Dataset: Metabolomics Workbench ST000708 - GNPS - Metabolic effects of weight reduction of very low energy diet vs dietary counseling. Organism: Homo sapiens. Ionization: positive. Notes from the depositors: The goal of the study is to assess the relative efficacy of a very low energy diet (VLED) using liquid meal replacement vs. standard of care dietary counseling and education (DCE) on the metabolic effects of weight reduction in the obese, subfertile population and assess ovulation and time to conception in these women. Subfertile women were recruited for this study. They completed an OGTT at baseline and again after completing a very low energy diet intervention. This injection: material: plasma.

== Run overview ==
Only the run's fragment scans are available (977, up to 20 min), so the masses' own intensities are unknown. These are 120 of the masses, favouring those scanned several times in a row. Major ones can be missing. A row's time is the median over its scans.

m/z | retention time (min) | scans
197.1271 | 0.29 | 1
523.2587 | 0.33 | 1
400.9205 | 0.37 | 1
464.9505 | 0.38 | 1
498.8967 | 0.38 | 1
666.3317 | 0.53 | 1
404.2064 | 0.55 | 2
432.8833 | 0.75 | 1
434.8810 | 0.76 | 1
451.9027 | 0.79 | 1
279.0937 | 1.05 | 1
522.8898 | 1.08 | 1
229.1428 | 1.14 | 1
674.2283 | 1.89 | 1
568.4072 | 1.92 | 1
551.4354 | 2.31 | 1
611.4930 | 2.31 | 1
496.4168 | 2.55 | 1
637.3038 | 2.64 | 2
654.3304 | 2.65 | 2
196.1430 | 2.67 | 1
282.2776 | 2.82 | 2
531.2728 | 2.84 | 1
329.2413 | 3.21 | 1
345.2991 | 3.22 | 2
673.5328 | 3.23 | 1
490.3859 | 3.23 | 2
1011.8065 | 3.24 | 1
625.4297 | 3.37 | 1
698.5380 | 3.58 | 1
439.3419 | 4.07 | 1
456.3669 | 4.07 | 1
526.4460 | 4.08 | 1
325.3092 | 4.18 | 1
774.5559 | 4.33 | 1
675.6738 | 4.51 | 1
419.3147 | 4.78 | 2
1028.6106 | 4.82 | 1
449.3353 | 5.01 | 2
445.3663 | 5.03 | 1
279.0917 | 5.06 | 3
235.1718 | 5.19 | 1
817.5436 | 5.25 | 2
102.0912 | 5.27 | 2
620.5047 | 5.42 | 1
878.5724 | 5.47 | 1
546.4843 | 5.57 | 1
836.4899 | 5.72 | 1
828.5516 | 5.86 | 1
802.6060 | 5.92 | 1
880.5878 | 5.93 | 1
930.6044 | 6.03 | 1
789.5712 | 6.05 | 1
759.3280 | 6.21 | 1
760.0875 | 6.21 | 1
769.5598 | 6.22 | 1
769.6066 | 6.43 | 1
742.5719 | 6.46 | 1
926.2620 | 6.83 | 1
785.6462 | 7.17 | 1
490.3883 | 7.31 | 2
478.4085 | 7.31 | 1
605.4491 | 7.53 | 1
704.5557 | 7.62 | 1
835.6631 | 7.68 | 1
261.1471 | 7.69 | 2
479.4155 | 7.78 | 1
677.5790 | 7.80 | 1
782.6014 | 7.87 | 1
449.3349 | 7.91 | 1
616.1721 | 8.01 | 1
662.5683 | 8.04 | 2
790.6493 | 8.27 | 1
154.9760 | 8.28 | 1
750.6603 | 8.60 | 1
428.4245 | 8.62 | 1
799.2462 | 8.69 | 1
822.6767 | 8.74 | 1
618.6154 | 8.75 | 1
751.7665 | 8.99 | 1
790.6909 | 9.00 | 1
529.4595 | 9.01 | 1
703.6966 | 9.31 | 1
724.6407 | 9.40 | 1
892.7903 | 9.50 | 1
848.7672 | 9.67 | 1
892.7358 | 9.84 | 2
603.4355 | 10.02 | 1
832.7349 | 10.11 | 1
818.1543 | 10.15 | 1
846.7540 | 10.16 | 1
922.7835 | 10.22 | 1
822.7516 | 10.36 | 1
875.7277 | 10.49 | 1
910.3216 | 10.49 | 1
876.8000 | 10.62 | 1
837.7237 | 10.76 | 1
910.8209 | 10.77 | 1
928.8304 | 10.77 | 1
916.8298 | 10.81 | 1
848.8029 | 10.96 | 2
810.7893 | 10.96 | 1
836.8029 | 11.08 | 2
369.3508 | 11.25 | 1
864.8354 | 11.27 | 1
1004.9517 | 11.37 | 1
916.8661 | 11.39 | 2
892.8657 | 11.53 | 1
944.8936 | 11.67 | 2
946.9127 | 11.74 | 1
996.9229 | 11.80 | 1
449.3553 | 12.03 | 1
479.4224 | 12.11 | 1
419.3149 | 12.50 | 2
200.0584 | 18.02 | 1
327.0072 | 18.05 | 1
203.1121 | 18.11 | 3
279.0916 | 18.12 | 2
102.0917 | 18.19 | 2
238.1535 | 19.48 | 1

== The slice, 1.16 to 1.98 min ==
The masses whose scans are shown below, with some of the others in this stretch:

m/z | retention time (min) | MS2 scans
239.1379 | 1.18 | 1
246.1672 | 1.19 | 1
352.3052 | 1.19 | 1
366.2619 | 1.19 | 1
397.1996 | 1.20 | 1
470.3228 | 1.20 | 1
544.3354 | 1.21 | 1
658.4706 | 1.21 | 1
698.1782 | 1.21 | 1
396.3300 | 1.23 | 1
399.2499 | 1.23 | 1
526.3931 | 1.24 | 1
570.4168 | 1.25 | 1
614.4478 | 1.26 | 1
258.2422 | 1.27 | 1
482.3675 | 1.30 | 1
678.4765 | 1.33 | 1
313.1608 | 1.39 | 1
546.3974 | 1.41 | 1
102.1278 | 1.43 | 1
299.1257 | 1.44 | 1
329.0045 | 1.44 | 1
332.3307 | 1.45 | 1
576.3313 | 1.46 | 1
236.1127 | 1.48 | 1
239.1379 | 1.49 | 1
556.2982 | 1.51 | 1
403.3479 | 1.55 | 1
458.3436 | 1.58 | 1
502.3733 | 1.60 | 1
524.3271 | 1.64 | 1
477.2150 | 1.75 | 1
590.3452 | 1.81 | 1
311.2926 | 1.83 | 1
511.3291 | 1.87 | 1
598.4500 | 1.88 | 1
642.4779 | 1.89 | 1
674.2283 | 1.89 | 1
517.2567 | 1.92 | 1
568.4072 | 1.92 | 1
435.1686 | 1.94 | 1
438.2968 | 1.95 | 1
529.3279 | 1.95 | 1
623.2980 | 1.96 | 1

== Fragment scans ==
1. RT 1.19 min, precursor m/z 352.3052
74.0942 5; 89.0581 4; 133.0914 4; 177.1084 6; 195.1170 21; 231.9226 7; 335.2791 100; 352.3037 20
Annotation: Losses from the precursor: NH3 to 335.2791.

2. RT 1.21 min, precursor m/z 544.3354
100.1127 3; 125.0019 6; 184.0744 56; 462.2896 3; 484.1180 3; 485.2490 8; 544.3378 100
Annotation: Tentatively the lipid LPC 20:4 (C28H50NO7P, [M+H]+). Estimated probability 0.59.
Fragment ions: 544.3378: C28H51NO7P+ precursor; 100.1127: C6H14N+

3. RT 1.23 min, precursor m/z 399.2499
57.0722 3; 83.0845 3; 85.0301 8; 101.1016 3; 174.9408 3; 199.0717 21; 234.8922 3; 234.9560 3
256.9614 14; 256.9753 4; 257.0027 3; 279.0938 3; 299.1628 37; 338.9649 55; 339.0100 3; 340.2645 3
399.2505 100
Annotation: Best ion formula, uncertain: C18H40O7P+.

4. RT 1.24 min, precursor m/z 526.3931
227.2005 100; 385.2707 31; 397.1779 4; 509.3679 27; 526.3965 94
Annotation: Likely CCCCCCCCCCCC(=O)OCCOCCOCCOCCOCCOCCOCCO or a close isomer (C26H52O9, [M+NH4]+). Estimated probability 0.72.
Fragment ions: 526.3965: C26H56NO9+ precursor; 509.3679: C26H53O9+ (NH3 lost); 227.2005: C14H27O2+

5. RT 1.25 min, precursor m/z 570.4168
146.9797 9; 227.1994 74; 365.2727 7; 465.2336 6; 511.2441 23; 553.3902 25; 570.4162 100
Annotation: Tentatively CCCCCCCCCCCC(=O)OCCOCCOCCOCCOCCOCCOCCOCCO or a related isomer (C28H56O10, [M+NH4]+). Estimated probability 0.61.
Fragment ions: 570.4162: C28H60NO10+ precursor; 553.3902: C28H57O10+ (NH3 lost); 227.1994: C14H27O2+

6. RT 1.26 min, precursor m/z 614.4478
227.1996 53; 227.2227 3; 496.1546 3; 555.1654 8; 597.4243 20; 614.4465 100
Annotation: Tentatively CCCCCCCCCCCC(=O)OCCOCCOCCOCCOCCOCCOCCOCCOCCO or a related isomer (C30H60O11, [M+NH4]+). Estimated probability 0.64.
Fragment ions: 614.4465: C30H64NO11+ precursor; 227.1996: C14H27O2+

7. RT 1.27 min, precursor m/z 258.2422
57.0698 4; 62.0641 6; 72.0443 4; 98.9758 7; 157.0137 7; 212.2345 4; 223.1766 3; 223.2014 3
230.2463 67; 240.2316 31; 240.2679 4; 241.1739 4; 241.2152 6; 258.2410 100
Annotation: Best ion formula, uncertain: C15H32NO2+. Estimated probability 0.79.
Fragment ions: 258.2410: C15H32NO2+ precursor; 241.2152: C15H29O2+ (NH3 lost); 240.2316: C15H30NO+ (H2O lost); 230.2463: C14H32NO+ (CO lost); 72.0443: C3H6NO+; 57.0698: C4H9+

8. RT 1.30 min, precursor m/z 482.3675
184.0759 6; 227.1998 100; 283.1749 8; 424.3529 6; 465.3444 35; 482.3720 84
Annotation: No confident match or formula.

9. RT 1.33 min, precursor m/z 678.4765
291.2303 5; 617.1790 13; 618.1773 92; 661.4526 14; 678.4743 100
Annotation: Best ion formula, uncertain: C35H68NO11+.

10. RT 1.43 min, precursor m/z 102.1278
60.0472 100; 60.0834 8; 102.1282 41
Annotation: Best ion formula, uncertain: C6H16N+.

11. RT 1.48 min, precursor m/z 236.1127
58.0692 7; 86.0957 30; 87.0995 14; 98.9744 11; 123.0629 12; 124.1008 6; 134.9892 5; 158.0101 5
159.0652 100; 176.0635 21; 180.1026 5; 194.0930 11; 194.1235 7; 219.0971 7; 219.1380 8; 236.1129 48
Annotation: The ion is C9H18NO6+. A better scan would help confirm this. Estimated probability 0.94.
Fragment ions: 236.1129: C9H18NO6+ precursor; 159.0652: C7H11O4+ (C2H7NO2 lost)

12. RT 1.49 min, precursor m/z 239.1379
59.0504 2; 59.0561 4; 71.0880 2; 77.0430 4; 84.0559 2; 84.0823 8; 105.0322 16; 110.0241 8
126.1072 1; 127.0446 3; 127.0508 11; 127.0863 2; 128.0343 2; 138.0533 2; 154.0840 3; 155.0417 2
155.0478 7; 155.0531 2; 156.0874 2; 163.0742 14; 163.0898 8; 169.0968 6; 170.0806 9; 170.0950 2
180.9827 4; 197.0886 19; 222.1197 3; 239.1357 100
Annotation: Fragments with one fitting formula: 128.0343 C5H6NO3+, 110.0241 C5H4NO2+.

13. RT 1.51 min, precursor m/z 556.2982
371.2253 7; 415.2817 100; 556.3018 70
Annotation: Best ion formula, uncertain: C28H47NO8P+. A better scan would help confirm this.

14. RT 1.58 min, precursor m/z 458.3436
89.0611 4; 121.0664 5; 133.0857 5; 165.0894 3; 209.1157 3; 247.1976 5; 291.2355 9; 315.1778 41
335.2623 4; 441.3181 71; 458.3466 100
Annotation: Losses from the precursor: NH3 to 441.3181. Fragments with one fitting formula: 133.0857 C6H13O3+.

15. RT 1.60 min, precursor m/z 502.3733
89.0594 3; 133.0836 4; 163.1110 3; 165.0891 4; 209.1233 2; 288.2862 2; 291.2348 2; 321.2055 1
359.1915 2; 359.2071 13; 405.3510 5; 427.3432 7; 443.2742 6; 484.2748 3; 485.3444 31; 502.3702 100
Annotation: Ion C27H52NO7+, likely [M+NH4]+ of C27H48O7; structure open. A better scan would help confirm this. Estimated probability 0.76.
Structure candidates for C27H48O7 [M+NH4]+, most likely first: CCCCCCC(C)(C)c1ccc(OCCOCCOCCOCCOCCOCCO)cc1 9%; CCCCCCCCCc1ccc(OCCOCCOCCOCCOCCOCCO)cc1 9%; other 82%
Fragment ions: 502.3702: C27H52NO7+ precursor; 485.3444: C27H49O7+ (NH3 lost); 427.3432: C25H47O5+ (C2H5NO2 lost); 359.2071: C18H31O7+; 163.1110: C11H15O+

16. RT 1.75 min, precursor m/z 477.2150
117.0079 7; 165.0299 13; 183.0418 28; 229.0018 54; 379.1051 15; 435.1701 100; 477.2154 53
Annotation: Best ion formula, uncertain: C22H39O7P2+. Estimated probability 0.74. Likely class: Benzene and substituted derivatives.
Fragment ions: 477.2154: C22H39O7P2+ precursor; 435.1701: C19H33O7P2+ (C3H6 lost); 379.1051: C15H25O7P2+ (C7H14 lost); 229.0018: C5H11O6P2+; 165.0299: C5H10O4P+

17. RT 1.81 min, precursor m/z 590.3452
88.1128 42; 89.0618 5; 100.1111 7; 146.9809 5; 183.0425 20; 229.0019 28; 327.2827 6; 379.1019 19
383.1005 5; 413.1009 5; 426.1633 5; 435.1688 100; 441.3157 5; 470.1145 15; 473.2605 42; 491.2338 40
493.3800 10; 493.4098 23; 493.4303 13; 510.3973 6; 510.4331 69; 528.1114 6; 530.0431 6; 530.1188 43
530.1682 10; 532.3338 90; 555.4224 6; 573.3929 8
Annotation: Fragments with one fitting formula: 100.1111 C6H14N+, 88.1128 C5H14N+.

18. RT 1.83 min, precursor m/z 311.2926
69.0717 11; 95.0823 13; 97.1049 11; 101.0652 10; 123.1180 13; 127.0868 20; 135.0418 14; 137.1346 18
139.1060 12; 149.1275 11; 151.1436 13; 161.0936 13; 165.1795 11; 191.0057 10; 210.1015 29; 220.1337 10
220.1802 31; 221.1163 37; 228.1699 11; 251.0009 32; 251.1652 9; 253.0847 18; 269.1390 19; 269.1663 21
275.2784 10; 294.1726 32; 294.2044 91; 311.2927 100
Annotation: No annotation.

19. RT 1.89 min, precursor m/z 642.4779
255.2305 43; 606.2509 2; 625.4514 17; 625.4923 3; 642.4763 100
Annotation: Tentatively CCCCCCCCCCCCCC(=O)OCCOCCOCCOCCOCCOCCOCCOCCOCCO or a related isomer (C32H64O11, [M+NH4]+). Estimated probability 0.70. Likely class: Fatty Acyls.
Fragment ions: 642.4763: C32H68NO11+ precursor; 625.4514: C32H65O11+ (NH3 lost); 255.2305: C16H31O2+

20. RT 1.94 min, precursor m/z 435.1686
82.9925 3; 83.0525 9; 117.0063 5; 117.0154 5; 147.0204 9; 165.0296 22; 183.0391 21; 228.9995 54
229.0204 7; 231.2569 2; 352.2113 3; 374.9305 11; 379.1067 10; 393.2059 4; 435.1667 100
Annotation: Best ion formula, uncertain: C19H33O7P2+. A better scan would help confirm this.

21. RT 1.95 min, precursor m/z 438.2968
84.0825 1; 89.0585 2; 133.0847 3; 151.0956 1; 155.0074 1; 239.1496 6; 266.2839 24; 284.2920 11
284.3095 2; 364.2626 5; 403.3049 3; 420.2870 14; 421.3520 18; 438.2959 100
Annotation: Best ion formula, uncertain: C21H45NO6P+. A better scan would help confirm this.

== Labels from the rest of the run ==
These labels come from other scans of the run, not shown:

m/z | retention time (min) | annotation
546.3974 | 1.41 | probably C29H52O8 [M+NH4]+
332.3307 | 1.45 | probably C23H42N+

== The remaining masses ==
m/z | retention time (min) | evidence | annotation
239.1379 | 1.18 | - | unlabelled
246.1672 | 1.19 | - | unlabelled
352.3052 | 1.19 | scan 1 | unlabelled
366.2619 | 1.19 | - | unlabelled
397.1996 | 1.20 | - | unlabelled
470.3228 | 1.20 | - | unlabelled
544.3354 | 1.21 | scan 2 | tentatively LPC 20:4, C28H50NO7P [M+H]+
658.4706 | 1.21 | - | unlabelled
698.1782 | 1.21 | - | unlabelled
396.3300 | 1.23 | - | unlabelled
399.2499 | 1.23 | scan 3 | tentatively C18H40O7P+
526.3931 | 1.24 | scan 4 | likely CCCCCCCCCCCC(=O)OCCOCCOCCOCCOCCOCCOCCO or an isomer, C26H52O9 [M+NH4]+, usually a lab contaminant
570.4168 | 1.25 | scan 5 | tentatively CCCCCCCCCCCC(=O)OCCOCCOCCOCCOCCOCCOCCOCCO or an isomer, C28H56O10 [M+NH4]+, usually a lab contaminant
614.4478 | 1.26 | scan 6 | tentatively CCCCCCCCCCCC(=O)OCCOCCOCCOCCOCCOCCOCCOCCOCCO or an isomer, C30H60O11 [M+NH4]+, usually a lab contaminant
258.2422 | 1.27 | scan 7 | tentatively C15H32NO2+
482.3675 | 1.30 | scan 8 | unlabelled
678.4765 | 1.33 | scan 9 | tentatively C35H68NO11+
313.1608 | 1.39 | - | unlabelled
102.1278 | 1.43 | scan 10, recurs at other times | tentatively C6H16N+ (perhaps background, or a peak's tail)
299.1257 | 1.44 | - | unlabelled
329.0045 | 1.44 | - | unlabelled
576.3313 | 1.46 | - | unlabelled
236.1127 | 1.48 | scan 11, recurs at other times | probably C9H18NO6+ (perhaps background, or a peak's tail)
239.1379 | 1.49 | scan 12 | unlabelled
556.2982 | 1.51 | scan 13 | tentatively C28H47NO8P+
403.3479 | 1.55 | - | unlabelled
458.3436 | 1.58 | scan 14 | unlabelled
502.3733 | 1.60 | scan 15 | probably C27H48O7 [M+NH4]+
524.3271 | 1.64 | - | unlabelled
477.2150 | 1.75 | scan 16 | tentatively C22H39O7P2+
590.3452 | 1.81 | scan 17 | unlabelled
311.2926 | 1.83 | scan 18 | unlabelled
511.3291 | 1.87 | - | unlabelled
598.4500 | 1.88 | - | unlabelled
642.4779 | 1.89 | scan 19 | tentatively CCCCCCCCCCCCCC(=O)OCCOCCOCCOCCOCCOCCOCCOCCOCCO or an isomer, C32H64O11 [M+NH4]+, usually a lab contaminant
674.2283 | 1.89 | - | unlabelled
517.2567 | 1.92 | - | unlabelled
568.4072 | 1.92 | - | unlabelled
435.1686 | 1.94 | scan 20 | tentatively C19H33O7P2+
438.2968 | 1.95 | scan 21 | tentatively C21H45NO6P+
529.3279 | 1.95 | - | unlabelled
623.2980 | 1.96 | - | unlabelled